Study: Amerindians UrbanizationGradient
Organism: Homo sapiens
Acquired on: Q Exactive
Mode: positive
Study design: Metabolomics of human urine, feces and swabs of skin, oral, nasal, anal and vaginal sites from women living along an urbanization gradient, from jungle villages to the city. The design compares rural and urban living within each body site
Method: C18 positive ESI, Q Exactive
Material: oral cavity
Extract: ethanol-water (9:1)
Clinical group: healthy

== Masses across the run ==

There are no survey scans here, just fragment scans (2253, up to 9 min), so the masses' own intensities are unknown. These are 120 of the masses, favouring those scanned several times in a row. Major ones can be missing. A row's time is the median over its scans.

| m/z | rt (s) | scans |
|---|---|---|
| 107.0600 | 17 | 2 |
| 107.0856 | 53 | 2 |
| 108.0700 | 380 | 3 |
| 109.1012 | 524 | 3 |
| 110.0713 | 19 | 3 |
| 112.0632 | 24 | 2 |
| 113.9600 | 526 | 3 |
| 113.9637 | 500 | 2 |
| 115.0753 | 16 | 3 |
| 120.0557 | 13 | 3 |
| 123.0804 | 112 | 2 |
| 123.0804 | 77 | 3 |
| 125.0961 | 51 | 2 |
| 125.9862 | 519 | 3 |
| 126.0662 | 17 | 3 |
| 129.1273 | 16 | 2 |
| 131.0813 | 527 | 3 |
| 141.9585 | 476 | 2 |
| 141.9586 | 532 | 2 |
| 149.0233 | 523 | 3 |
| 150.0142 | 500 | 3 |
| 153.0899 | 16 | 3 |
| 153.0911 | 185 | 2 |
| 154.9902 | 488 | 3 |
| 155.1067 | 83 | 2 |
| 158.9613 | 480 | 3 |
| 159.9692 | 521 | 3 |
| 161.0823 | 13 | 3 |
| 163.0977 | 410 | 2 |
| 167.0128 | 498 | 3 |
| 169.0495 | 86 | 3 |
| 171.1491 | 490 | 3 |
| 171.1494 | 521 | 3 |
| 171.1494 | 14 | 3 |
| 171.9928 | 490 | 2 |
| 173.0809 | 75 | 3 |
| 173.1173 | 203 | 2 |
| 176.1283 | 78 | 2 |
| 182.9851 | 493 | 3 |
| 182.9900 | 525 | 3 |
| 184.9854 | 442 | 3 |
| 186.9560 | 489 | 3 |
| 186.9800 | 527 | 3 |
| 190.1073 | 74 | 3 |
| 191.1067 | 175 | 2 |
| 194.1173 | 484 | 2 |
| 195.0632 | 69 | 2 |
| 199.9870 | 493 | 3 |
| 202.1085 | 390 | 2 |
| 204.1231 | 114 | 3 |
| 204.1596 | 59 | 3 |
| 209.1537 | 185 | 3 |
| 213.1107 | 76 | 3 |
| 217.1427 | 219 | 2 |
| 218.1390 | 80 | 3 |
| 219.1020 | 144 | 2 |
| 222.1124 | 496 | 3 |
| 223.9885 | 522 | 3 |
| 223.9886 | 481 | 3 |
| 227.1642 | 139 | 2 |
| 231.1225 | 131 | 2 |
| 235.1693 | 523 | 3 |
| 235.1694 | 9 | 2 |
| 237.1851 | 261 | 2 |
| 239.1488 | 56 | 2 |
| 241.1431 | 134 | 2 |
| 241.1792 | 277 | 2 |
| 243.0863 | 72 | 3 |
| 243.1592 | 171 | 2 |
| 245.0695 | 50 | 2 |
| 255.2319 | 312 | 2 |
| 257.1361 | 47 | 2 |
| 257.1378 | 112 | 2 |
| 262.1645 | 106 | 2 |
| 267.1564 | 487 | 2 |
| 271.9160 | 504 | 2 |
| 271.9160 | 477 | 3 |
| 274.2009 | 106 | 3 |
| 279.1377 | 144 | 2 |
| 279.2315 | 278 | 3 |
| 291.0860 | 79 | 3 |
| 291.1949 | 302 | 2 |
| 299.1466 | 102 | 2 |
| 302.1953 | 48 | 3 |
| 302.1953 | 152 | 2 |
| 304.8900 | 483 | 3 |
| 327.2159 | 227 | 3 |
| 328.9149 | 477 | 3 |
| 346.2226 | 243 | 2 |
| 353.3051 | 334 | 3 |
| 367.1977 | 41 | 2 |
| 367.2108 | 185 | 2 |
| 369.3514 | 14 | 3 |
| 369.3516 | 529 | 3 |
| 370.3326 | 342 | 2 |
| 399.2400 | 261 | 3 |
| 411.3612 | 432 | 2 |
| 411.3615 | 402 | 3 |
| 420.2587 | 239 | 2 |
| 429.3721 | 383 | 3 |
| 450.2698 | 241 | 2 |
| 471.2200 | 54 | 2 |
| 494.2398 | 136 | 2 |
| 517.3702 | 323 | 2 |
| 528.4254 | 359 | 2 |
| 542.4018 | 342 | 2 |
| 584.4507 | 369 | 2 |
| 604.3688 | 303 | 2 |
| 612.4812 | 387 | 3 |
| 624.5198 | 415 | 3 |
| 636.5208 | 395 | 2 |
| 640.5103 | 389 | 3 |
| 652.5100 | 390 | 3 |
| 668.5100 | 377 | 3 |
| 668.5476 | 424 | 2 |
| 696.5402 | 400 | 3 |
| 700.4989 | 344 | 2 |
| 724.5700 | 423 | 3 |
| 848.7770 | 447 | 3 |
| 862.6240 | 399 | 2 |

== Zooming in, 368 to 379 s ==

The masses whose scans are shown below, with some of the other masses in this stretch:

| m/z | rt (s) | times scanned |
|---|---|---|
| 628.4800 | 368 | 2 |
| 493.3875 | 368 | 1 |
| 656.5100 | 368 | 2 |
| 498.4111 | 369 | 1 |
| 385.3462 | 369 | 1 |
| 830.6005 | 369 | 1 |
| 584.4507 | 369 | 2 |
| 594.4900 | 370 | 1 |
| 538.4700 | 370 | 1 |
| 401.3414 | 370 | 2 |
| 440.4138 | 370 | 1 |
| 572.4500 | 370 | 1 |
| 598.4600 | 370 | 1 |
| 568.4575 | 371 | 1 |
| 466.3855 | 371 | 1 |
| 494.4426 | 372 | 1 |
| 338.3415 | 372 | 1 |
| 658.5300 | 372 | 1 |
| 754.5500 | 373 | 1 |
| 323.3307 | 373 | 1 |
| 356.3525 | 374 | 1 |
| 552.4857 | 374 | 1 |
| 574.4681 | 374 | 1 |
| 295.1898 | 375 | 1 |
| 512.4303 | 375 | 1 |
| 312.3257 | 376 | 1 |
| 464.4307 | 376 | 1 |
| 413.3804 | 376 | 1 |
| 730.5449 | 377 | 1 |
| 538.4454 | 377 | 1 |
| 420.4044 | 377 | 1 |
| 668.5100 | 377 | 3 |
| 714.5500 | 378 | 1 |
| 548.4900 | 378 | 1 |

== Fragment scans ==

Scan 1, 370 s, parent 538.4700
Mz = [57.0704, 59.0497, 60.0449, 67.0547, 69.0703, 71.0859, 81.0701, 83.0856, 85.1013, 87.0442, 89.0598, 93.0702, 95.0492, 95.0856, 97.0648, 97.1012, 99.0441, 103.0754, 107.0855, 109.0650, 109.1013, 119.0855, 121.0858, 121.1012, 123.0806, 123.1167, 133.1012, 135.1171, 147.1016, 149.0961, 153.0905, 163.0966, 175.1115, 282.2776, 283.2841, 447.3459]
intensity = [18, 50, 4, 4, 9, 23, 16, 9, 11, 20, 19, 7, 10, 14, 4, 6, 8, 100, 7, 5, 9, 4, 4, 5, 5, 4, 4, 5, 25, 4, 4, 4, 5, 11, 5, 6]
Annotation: Likely formula C29H60O7 ([M+NH4]+, ion C29H64NO7+). This scan alone may not settle the call. (p = 0.79).
Chance of each structure for C29H60O7 [M+NH4]+: CCCCCCCCCCCCCCCOCC(C)OCC(C)OCCOCCOCCOCCO, p=0.23 | CCCCCCCCCCCCCCOCC(C)OCC(C)OCC(C)OCCOCCOCCO, p=0.05 | CCCCCCCCCCCCCOCC(C)OCC(C)OCC(C)OCC(C)OCCOCCO, p=0.03 | something else, p=0.69
Assigned peaks: 175.1115 C12H15O+ | 163.0966 C7H15O4+ | 153.0905 C9H13O2+ | 149.0961 C10H13O+ | 147.1016 C7H15O3+ | 135.1171 C10H15+ | 123.1167 C9H15+ | 109.1013 C8H13+ | 109.0650 C7H9O+ | 107.0855 C8H11+ | 103.0754 C5H11O2+ | 99.0441 C5H7O2+ | 97.1012 C7H13+ | 97.0648 C6H9O+ | 95.0856 C7H11+ | 95.0492 C6H7O+ | 93.0702 C7H9+ | 87.0442 C4H7O2+ | 85.1013 C6H13+ | 83.0856 C6H11+ | 81.0701 C6H9+ | 71.0859 C5H11+ | 69.0703 C5H9+ | 67.0547 C5H7+ | 59.0497 C3H7O+ | 57.0704 C4H9+

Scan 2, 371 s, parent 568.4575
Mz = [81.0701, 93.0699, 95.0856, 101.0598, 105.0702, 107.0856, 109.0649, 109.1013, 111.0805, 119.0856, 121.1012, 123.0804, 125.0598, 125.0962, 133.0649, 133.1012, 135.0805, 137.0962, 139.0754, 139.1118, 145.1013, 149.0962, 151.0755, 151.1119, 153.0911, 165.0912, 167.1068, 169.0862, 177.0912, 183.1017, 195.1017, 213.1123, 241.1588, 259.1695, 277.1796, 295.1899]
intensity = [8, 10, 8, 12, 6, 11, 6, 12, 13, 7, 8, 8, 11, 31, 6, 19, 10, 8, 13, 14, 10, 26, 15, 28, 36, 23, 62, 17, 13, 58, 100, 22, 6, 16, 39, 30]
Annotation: Likely formula C33H58O6 ([M+NH4]+, ion C33H62NO6+). (p = 0.98).
Assigned peaks: 295.1899 C17H27O4+ | 277.1796 C17H25O3+ | 259.1695 C17H23O2+ | 241.1588 C17H21O+ | 213.1123 C11H17O4+ | 195.1017 C11H15O3+ | 183.1017 C10H15O3+ | 177.0912 C11H13O2+ | 169.0862 C9H13O3+ | 167.1068 C10H15O2+ | 165.0912 C10H13O2+ | 153.0911 C9H13O2+ | 151.1119 C10H15O+ | 151.0755 C9H11O2+ | 149.0962 C10H13O+ | 145.1013 C11H13+ | 139.1118 C9H15O+ | 139.0754 C8H11O2+ | 137.0962 C9H13O+ | 135.0805 C9H11O+ | 133.0649 C9H9O+ | 125.0598 C7H9O2+ | 119.0856 C9H11+ | 111.0805 C7H11O+ | 109.1013 C8H13+ | 109.0649 C7H9O+ | 107.0856 C8H11+ | 105.0702 C8H9+ | 101.0598 C5H9O2+ | 95.0856 C7H11+ | 93.0699 C7H9+ | 81.0701 C6H9+

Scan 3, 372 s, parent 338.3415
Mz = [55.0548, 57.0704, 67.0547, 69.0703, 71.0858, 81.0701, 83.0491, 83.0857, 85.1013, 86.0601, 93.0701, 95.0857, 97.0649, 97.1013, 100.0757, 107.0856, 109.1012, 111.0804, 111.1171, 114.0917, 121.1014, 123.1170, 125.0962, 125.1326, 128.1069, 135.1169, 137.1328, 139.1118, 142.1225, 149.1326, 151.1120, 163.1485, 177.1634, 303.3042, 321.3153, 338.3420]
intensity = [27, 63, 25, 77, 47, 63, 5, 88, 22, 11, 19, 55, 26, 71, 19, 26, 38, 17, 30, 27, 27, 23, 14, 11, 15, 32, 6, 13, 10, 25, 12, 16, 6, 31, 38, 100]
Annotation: Ion formula C22H44NO+; adduct and structure open. (p = 1.00). Likely class: Fatty Acyls.
Assigned peaks: 338.3420 precursor | 321.3153 C22H41O+ | 303.3042 C22H39+ | 177.1634 C13H21+ | 163.1485 C12H19+ | 151.1120 C10H15O+ | 149.1326 C11H17+ | 142.1225 C8H16NO+ | 139.1118 C9H15O+ | 137.1328 C10H17+ | 135.1169 C10H15+ | 128.1069 C7H14NO+ | 125.1326 C9H17+ | 123.1170 C9H15+ | 114.0917 C6H12NO+ | 111.1171 C8H15+ | 111.0804 C7H11O+ | 109.1012 C8H13+ | 107.0856 C8H11+ | 100.0757 C5H10NO+ | 97.1013 C7H13+ | 97.0649 C6H9O+ | 95.0857 C7H11+ | 93.0701 C7H9+ | 86.0601 C4H8NO+ | 85.1013 C6H13+ | 83.0857 C6H11+ | 83.0491 C5H7O+ | 81.0701 C6H9+ | 71.0858 C5H11+ | 69.0703 C5H9+ | 67.0547 C5H7+ | 57.0704 C4H9+ | 55.0548 C4H7+

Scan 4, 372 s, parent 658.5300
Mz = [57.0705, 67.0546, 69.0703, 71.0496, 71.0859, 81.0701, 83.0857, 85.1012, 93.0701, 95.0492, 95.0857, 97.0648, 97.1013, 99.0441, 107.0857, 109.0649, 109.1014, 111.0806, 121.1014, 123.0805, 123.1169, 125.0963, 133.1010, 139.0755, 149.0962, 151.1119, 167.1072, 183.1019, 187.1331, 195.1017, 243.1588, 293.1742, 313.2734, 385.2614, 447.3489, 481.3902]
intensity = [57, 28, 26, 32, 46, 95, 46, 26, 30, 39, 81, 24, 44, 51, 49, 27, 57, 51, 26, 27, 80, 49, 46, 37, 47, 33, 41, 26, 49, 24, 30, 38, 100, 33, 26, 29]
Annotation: Small ions: 151.1119 C10H15O+, 149.0962 C10H13O+, 123.1169 C9H15+, 111.0806 C7H11O+, 109.1014 C8H13+, 109.0649 C7H9O+, 107.0857 C8H11+, 99.0441 C5H7O2+, 97.1013 C7H13+, 97.0648 C6H9O+, 95.0857 C7H11+, 95.0492 C6H7O+, 93.0701 C7H9+, 85.1012 C6H13+, 83.0857 C6H11+, 81.0701 C6H9+, 71.0859 C5H11+, 71.0496 C4H7O+, 69.0703 C5H9+, 67.0546 C5H7+, 57.0705 C4H9+.

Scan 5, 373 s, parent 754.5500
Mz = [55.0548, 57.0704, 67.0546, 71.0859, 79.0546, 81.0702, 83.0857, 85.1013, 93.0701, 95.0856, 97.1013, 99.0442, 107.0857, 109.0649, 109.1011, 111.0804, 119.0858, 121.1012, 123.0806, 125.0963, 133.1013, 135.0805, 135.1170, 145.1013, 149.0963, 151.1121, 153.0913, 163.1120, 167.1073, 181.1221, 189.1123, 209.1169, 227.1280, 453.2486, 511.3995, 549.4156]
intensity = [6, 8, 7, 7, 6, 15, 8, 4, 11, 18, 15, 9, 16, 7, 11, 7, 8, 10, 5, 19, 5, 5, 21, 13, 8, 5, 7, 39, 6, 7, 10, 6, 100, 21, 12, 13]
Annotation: Ranked ion formulas (unconfirmed): C39H82NO8P2+, score 0.24. Small ions: 167.1073 C10H15O2+, 163.1120 C11H15O+, 149.0963 C10H13O+, 145.1013 C11H13+, 135.1170 C10H15+, 119.0858 C9H11+, 109.1011 C8H13+, 109.0649 C7H9O+, 107.0857 C8H11+, 99.0442 C5H7O2+, 97.1013 C7H13+, 95.0856 C7H11+, 93.0701 C7H9+, 83.0857 C6H11+, 81.0702 C6H9+, 79.0546 C6H7+, 71.0859 C5H11+, 67.0546 C5H7+, 57.0704 C4H9+, 55.0548 C4H7+.

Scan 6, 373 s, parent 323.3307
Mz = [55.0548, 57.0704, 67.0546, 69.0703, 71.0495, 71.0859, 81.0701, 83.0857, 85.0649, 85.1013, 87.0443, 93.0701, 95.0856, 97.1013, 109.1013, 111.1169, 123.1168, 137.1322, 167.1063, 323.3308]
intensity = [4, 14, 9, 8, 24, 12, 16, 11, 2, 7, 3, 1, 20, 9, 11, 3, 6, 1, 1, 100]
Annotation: Ion formula C22H43O+; adduct and structure open. (p = 0.99).
Assigned peaks: 323.3308 precursor | 123.1168 C9H15+ | 111.1169 C8H15+ | 109.1013 C8H13+ | 97.1013 C7H13+ | 95.0856 C7H11+ | 85.1013 C6H13+ | 85.0649 C5H9O+ | 83.0857 C6H11+ | 81.0701 C6H9+ | 71.0859 C5H11+ | 71.0495 C4H7O+ | 69.0703 C5H9+ | 67.0546 C5H7+ | 57.0704 C4H9+ | 55.0548 C4H7+

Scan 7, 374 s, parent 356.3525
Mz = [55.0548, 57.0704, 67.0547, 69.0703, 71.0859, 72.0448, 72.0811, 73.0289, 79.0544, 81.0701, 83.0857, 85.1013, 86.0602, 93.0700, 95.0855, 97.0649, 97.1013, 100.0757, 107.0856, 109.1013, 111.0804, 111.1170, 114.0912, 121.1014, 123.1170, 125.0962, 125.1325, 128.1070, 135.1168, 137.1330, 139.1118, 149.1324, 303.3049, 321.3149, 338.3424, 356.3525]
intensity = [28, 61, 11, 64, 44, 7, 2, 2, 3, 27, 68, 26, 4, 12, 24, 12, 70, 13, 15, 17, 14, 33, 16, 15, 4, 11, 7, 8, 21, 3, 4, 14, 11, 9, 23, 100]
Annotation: Ion formula C22H46NO2+; adduct and structure open. (p = 1.00).
Assigned peaks: 356.3525 precursor | 338.3424 C22H44NO+ | 321.3149 C22H41O+ | 303.3049 C22H39+ | 149.1324 C11H17+ | 139.1118 C9H15O+ | 135.1168 C10H15+ | 128.1070 C7H14NO+ | 125.1325 C9H17+ | 123.1170 C9H15+ | 114.0912 C6H12NO+ | 111.1170 C8H15+ | 111.0804 C7H11O+ | 109.1013 C8H13+ | 107.0856 C8H11+ | 100.0757 C5H10NO+ | 97.1013 C7H13+ | 97.0649 C6H9O+ | 95.0855 C7H11+ | 93.0700 C7H9+ | 86.0602 C4H8NO+ | 85.1013 C6H13+ | 83.0857 C6H11+ | 81.0701 C6H9+ | 79.0544 C6H7+ | 72.0448 C3H6NO+ | 71.0859 C5H11+ | 69.0703 C5H9+ | 67.0547 C5H7+ | 57.0704 C4H9+ | 55.0548 C4H7+

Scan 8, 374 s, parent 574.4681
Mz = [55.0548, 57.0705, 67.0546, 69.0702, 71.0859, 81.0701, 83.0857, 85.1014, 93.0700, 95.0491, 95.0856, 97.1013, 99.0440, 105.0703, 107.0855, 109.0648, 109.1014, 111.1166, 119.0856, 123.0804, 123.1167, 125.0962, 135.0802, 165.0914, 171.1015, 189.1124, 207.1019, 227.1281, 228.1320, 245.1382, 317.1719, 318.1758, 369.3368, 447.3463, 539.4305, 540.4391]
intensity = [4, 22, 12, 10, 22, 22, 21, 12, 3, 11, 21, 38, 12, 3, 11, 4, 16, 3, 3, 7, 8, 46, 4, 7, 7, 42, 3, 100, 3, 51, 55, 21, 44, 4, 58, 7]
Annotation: Ion formula probably C32H64NO7+.
Assigned peaks: 539.4305 C32H59O6+ | 369.3368 C23H45O3+ | 245.1382 C12H21O5+ | 227.1281 C12H19O4+ | 189.1124 C9H17O4+ | 171.1015 C9H15O3+ | 165.0914 C10H13O2+ | 123.1167 C9H15+ | 109.1014 C8H13+ | 109.0648 C7H9O+ | 107.0855 C8H11+ | 99.0440 C5H7O2+ | 97.1013 C7H13+ | 95.0856 C7H11+ | 95.0491 C6H7O+ | 85.1014 C6H13+ | 83.0857 C6H11+ | 81.0701 C6H9+ | 71.0859 C5H11+ | 69.0702 C5H9+ | 67.0546 C5H7+ | 57.0705 C4H9+

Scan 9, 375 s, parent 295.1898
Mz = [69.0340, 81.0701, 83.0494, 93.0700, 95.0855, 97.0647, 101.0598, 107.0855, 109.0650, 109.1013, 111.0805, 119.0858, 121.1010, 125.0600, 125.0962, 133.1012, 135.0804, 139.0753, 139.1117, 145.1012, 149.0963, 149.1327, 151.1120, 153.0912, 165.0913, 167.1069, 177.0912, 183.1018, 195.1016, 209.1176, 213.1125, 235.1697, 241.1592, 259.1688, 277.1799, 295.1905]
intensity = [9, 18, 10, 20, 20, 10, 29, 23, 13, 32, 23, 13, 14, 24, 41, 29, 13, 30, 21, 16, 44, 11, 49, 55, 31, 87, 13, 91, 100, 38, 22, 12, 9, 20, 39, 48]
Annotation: Ion formula C17H27O4+; adduct and structure open. (p = 0.99).
Assigned peaks: 295.1905 precursor | 277.1799 C17H25O3+ | 259.1688 C17H23O2+ | 241.1592 C17H21O+ | 235.1697 C15H23O2+ | 213.1125 C11H17O4+ | 209.1176 C12H17O3+ | 195.1016 C11H15O3+ | 183.1018 C10H15O3+ | 177.0912 C11H13O2+ | 167.1069 C10H15O2+ | 165.0913 C10H13O2+ | 153.0912 C9H13O2+ | 151.1120 C10H15O+ | 149.1327 C11H17+ | 149.0963 C10H13O+ | 145.1012 C11H13+ | 139.1117 C9H15O+ | 139.0753 C8H11O2+ | 135.0804 C9H11O+ | 125.0600 C7H9O2+ | 119.0858 C9H11+ | 111.0805 C7H11O+ | 109.1013 C8H13+ | 109.0650 C7H9O+ | 107.0855 C8H11+ | 101.0598 C5H9O2+ | 97.0647 C6H9O+ | 95.0855 C7H11+ | 93.0700 C7H9+ | 83.0494 C5H7O+ | 81.0701 C6H9+ | 69.0340 C4H5O+

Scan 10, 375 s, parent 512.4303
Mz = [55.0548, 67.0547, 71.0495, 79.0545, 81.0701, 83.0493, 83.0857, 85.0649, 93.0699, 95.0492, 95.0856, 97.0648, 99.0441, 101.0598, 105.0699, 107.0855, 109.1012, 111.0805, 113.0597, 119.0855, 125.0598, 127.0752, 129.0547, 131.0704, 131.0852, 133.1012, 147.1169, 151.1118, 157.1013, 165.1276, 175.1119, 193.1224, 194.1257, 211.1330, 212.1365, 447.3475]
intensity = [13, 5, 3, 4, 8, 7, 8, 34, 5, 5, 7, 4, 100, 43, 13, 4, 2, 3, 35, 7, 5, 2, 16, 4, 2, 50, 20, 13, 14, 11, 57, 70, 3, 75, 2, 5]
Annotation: Ion formula probably C30H58NO5+. (p = 0.78).
Assigned peaks: 211.1330 C12H19O3+ | 193.1224 C12H17O2+ | 175.1119 C12H15O+ | 165.1276 C11H17O+ | 157.1013 C12H13+ | 151.1118 C10H15O+ | 147.1169 C11H15+ | 129.0547 C6H9O3+ | 125.0598 C7H9O2+ | 119.0855 C9H11+ | 113.0597 C6H9O2+ | 105.0699 C8H9+ | 101.0598 C5H9O2+ | 99.0441 C5H7O2+ | 95.0856 C7H11+ | 95.0492 C6H7O+ | 93.0699 C7H9+ | 85.0649 C5H9O+ | 83.0857 C6H11+ | 83.0493 C5H7O+ | 81.0701 C6H9+ | 79.0545 C6H7+ | 67.0547 C5H7+ | 55.0548 C4H7+

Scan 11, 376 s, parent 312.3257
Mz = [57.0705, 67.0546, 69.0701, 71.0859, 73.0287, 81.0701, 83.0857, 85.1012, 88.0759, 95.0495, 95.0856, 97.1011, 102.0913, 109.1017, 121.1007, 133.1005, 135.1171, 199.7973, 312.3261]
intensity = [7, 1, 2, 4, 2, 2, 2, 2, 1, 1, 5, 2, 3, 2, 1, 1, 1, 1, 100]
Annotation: Likely formula C20H41NO ([M+H]+, ion C20H42NO+). (p = 0.83).
Assigned peaks: 312.3261 precursor | 135.1171 C10H15+ | 109.1017 C8H13+ | 102.0913 C5H12NO+ | 97.1011 C7H13+ | 95.0856 C7H11+ | 88.0759 C4H10NO+ | 85.1012 C6H13+ | 83.0857 C6H11+ | 81.0701 C6H9+ | 71.0859 C5H11+ | 69.0701 C5H9+ | 67.0546 C5H7+ | 57.0705 C4H9+

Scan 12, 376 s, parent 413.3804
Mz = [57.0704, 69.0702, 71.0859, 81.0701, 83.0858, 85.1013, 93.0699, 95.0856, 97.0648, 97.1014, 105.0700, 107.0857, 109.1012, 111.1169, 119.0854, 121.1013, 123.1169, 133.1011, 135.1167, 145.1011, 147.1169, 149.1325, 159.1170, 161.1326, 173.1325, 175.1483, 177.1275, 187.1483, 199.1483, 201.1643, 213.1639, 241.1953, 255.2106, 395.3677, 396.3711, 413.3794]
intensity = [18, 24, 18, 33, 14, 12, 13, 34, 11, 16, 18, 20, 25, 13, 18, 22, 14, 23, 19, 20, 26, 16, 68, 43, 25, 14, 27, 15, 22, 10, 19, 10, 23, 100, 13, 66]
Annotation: Ion formula C29H49O+; adduct and structure open. (p = 1.00).
Assigned peaks: 413.3794 precursor | 395.3677 C29H47+ | 255.2106 C19H27+ | 241.1953 C18H25+ | 213.1639 C16H21+ | 201.1643 C15H21+ | 199.1483 C15H19+ | 187.1483 C14H19+ | 177.1275 C12H17O+ | 175.1483 C13H19+ | 173.1325 C13H17+ | 161.1326 C12H17+ | 159.1170 C12H15+ | 149.1325 C11H17+ | 147.1169 C11H15+ | 145.1011 C11H13+ | 135.1167 C10H15+ | 123.1169 C9H15+ | 119.0854 C9H11+ | 111.1169 C8H15+ | 109.1012 C8H13+ | 107.0857 C8H11+ | 105.0700 C8H9+ | 97.1014 C7H13+ | 97.0648 C6H9O+ | 95.0856 C7H11+ | 93.0699 C7H9+ | 85.1013 C6H13+ | 83.0858 C6H11+ | 81.0701 C6H9+ | 71.0859 C5H11+ | 69.0702 C5H9+ | 57.0704 C4H9+

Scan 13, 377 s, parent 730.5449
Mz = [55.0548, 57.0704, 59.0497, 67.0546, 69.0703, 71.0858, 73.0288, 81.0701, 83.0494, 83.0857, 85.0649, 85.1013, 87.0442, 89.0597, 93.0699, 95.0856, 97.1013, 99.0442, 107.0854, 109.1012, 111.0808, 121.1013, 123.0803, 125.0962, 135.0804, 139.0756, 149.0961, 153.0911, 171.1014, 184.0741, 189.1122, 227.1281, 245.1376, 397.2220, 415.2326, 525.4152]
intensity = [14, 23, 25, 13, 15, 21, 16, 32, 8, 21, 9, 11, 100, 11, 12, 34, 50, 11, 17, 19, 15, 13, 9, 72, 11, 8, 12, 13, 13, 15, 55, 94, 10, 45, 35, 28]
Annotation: Ion formula probably C40H76NO10+. (p = 0.63).
Assigned peaks: 525.4152 C31H57O6+ | 415.2326 C21H35O8+ | 397.2220 C21H33O7+ | 245.1376 C12H21O5+ | 227.1281 C12H19O4+ | 189.1122 C9H17O4+ | 171.1014 C9H15O3+ | 153.0911 C9H13O2+ | 149.0961 C10H13O+ | 139.0756 C8H11O2+ | 135.0804 C9H11O+ | 111.0808 C7H11O+ | 109.1012 C8H13+ | 107.0854 C8H11+ | 99.0442 C5H7O2+ | 97.1013 C7H13+ | 95.0856 C7H11+ | 93.0699 C7H9+ | 87.0442 C4H7O2+ | 85.1013 C6H13+ | 85.0649 C5H9O+ | 83.0857 C6H11+ | 83.0494 C5H7O+ | 81.0701 C6H9+ | 73.0288 C3H5O2+ | 71.0858 C5H11+ | 69.0703 C5H9+ | 67.0546 C5H7+ | 59.0497 C3H7O+ | 57.0704 C4H9+ | 55.0548 C4H7+

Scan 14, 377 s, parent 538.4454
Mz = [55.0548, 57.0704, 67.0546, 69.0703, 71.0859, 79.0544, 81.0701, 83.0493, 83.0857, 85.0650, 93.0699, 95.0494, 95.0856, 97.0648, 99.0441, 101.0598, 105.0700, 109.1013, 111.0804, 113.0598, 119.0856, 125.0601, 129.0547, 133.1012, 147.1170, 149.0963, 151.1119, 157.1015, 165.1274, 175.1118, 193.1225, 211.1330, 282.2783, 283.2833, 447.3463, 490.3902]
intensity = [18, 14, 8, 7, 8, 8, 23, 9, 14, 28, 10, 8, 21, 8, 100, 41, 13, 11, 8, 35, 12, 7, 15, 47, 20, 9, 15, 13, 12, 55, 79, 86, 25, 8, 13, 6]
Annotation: Ion formula probably C32H60NO5+. (p = 0.86).
Assigned peaks: 490.3902 C30H52NO4+ | 282.2783 C18H36NO+ | 211.1330 C12H19O3+ | 193.1225 C12H17O2+ | 175.1118 C12H15O+ | 165.1274 C11H17O+ | 157.1015 C12H13+ | 151.1119 C10H15O+ | 149.0963 C10H13O+ | 147.1170 C11H15+ | 129.0547 C6H9O3+ | 125.0601 C7H9O2+ | 119.0856 C9H11+ | 113.0598 C6H9O2+ | 111.0804 C7H11O+ | 109.1013 C8H13+ | 105.0700 C8H9+ | 101.0598 C5H9O2+ | 99.0441 C5H7O2+ | 97.0648 C6H9O+ | 95.0856 C7H11+ | 95.0494 C6H7O+ | 93.0699 C7H9+ | 85.0650 C5H9O+ | 83.0857 C6H11+ | 83.0493 C5H7O+ | 81.0701 C6H9+ | 79.0544 C6H7+ | 71.0859 C5H11+ | 69.0703 C5H9+ | 67.0546 C5H7+ | 57.0704 C4H9+ | 55.0548 C4H7+

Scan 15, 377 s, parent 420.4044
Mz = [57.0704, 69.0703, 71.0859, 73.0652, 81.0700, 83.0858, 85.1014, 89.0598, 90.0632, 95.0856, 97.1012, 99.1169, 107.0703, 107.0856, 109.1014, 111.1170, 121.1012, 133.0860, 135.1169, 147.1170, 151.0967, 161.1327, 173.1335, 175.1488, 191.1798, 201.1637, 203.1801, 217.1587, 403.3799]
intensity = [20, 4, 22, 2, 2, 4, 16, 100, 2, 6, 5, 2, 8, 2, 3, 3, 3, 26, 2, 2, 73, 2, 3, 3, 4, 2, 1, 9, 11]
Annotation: Likely formula C24H50O4 ([M+NH4]+, ion C24H54NO4+). (p = 0.98). Likely class: Organooxygen compounds.
Chance of each structure for C24H50O4 [M+NH4]+: 2-[2-(2-octadecoxyethoxy)ethoxy]ethanol, CCCCCCCCCCCCCCCCCCOCCOCCOCCO, p=0.46 | CC(C)CCCCCCCCCCCCCCCOCCOCCOCCO (in silico), p=0.06 | something else, p=0.48
Assigned peaks: 403.3799 C24H51O4+ | 151.0967 C6H15O4+ | 107.0703 C4H11O3+ | 97.1012 C7H13+ | 95.0856 C7H11+ | 85.1014 C6H13+ | 83.0858 C6H11+ | 71.0859 C5H11+ | 57.0704 C4H9+

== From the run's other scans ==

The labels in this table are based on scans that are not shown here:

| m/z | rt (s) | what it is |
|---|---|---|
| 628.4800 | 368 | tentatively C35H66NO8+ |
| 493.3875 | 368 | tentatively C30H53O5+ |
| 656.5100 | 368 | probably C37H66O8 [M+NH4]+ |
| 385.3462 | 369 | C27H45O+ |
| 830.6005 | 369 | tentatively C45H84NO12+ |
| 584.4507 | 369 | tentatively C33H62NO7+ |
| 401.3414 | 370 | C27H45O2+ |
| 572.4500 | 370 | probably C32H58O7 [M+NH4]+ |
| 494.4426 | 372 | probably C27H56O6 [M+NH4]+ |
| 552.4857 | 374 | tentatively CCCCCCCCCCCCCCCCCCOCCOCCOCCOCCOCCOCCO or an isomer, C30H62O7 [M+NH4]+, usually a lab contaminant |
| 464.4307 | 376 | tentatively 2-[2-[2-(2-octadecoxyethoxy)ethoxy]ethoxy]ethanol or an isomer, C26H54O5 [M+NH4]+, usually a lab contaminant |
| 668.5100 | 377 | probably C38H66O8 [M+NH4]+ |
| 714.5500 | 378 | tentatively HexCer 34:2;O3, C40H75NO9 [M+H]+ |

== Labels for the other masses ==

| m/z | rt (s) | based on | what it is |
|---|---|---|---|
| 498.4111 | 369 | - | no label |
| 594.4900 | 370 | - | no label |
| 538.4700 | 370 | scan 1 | probably C29H60O7 [M+NH4]+ |
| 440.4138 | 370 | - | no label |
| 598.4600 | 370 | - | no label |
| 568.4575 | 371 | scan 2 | probably C33H58O6 [M+NH4]+ |
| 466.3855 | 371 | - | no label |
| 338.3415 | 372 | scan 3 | C22H44NO+ |
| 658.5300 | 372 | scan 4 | no label |
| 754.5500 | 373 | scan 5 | no label |
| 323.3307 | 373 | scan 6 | C22H43O+ |
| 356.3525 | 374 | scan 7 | C22H46NO2+ |
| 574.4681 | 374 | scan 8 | tentatively C32H64NO7+ |
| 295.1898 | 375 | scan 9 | C17H27O4+ |
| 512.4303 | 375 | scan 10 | tentatively C30H58NO5+ |
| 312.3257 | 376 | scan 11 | probably C20H41NO [M+H]+ |
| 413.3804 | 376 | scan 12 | C29H49O+ |
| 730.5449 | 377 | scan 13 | tentatively C40H76NO10+ |
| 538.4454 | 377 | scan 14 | tentatively C32H60NO5+ |
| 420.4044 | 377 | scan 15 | probably C24H50O4 [M+NH4]+ |
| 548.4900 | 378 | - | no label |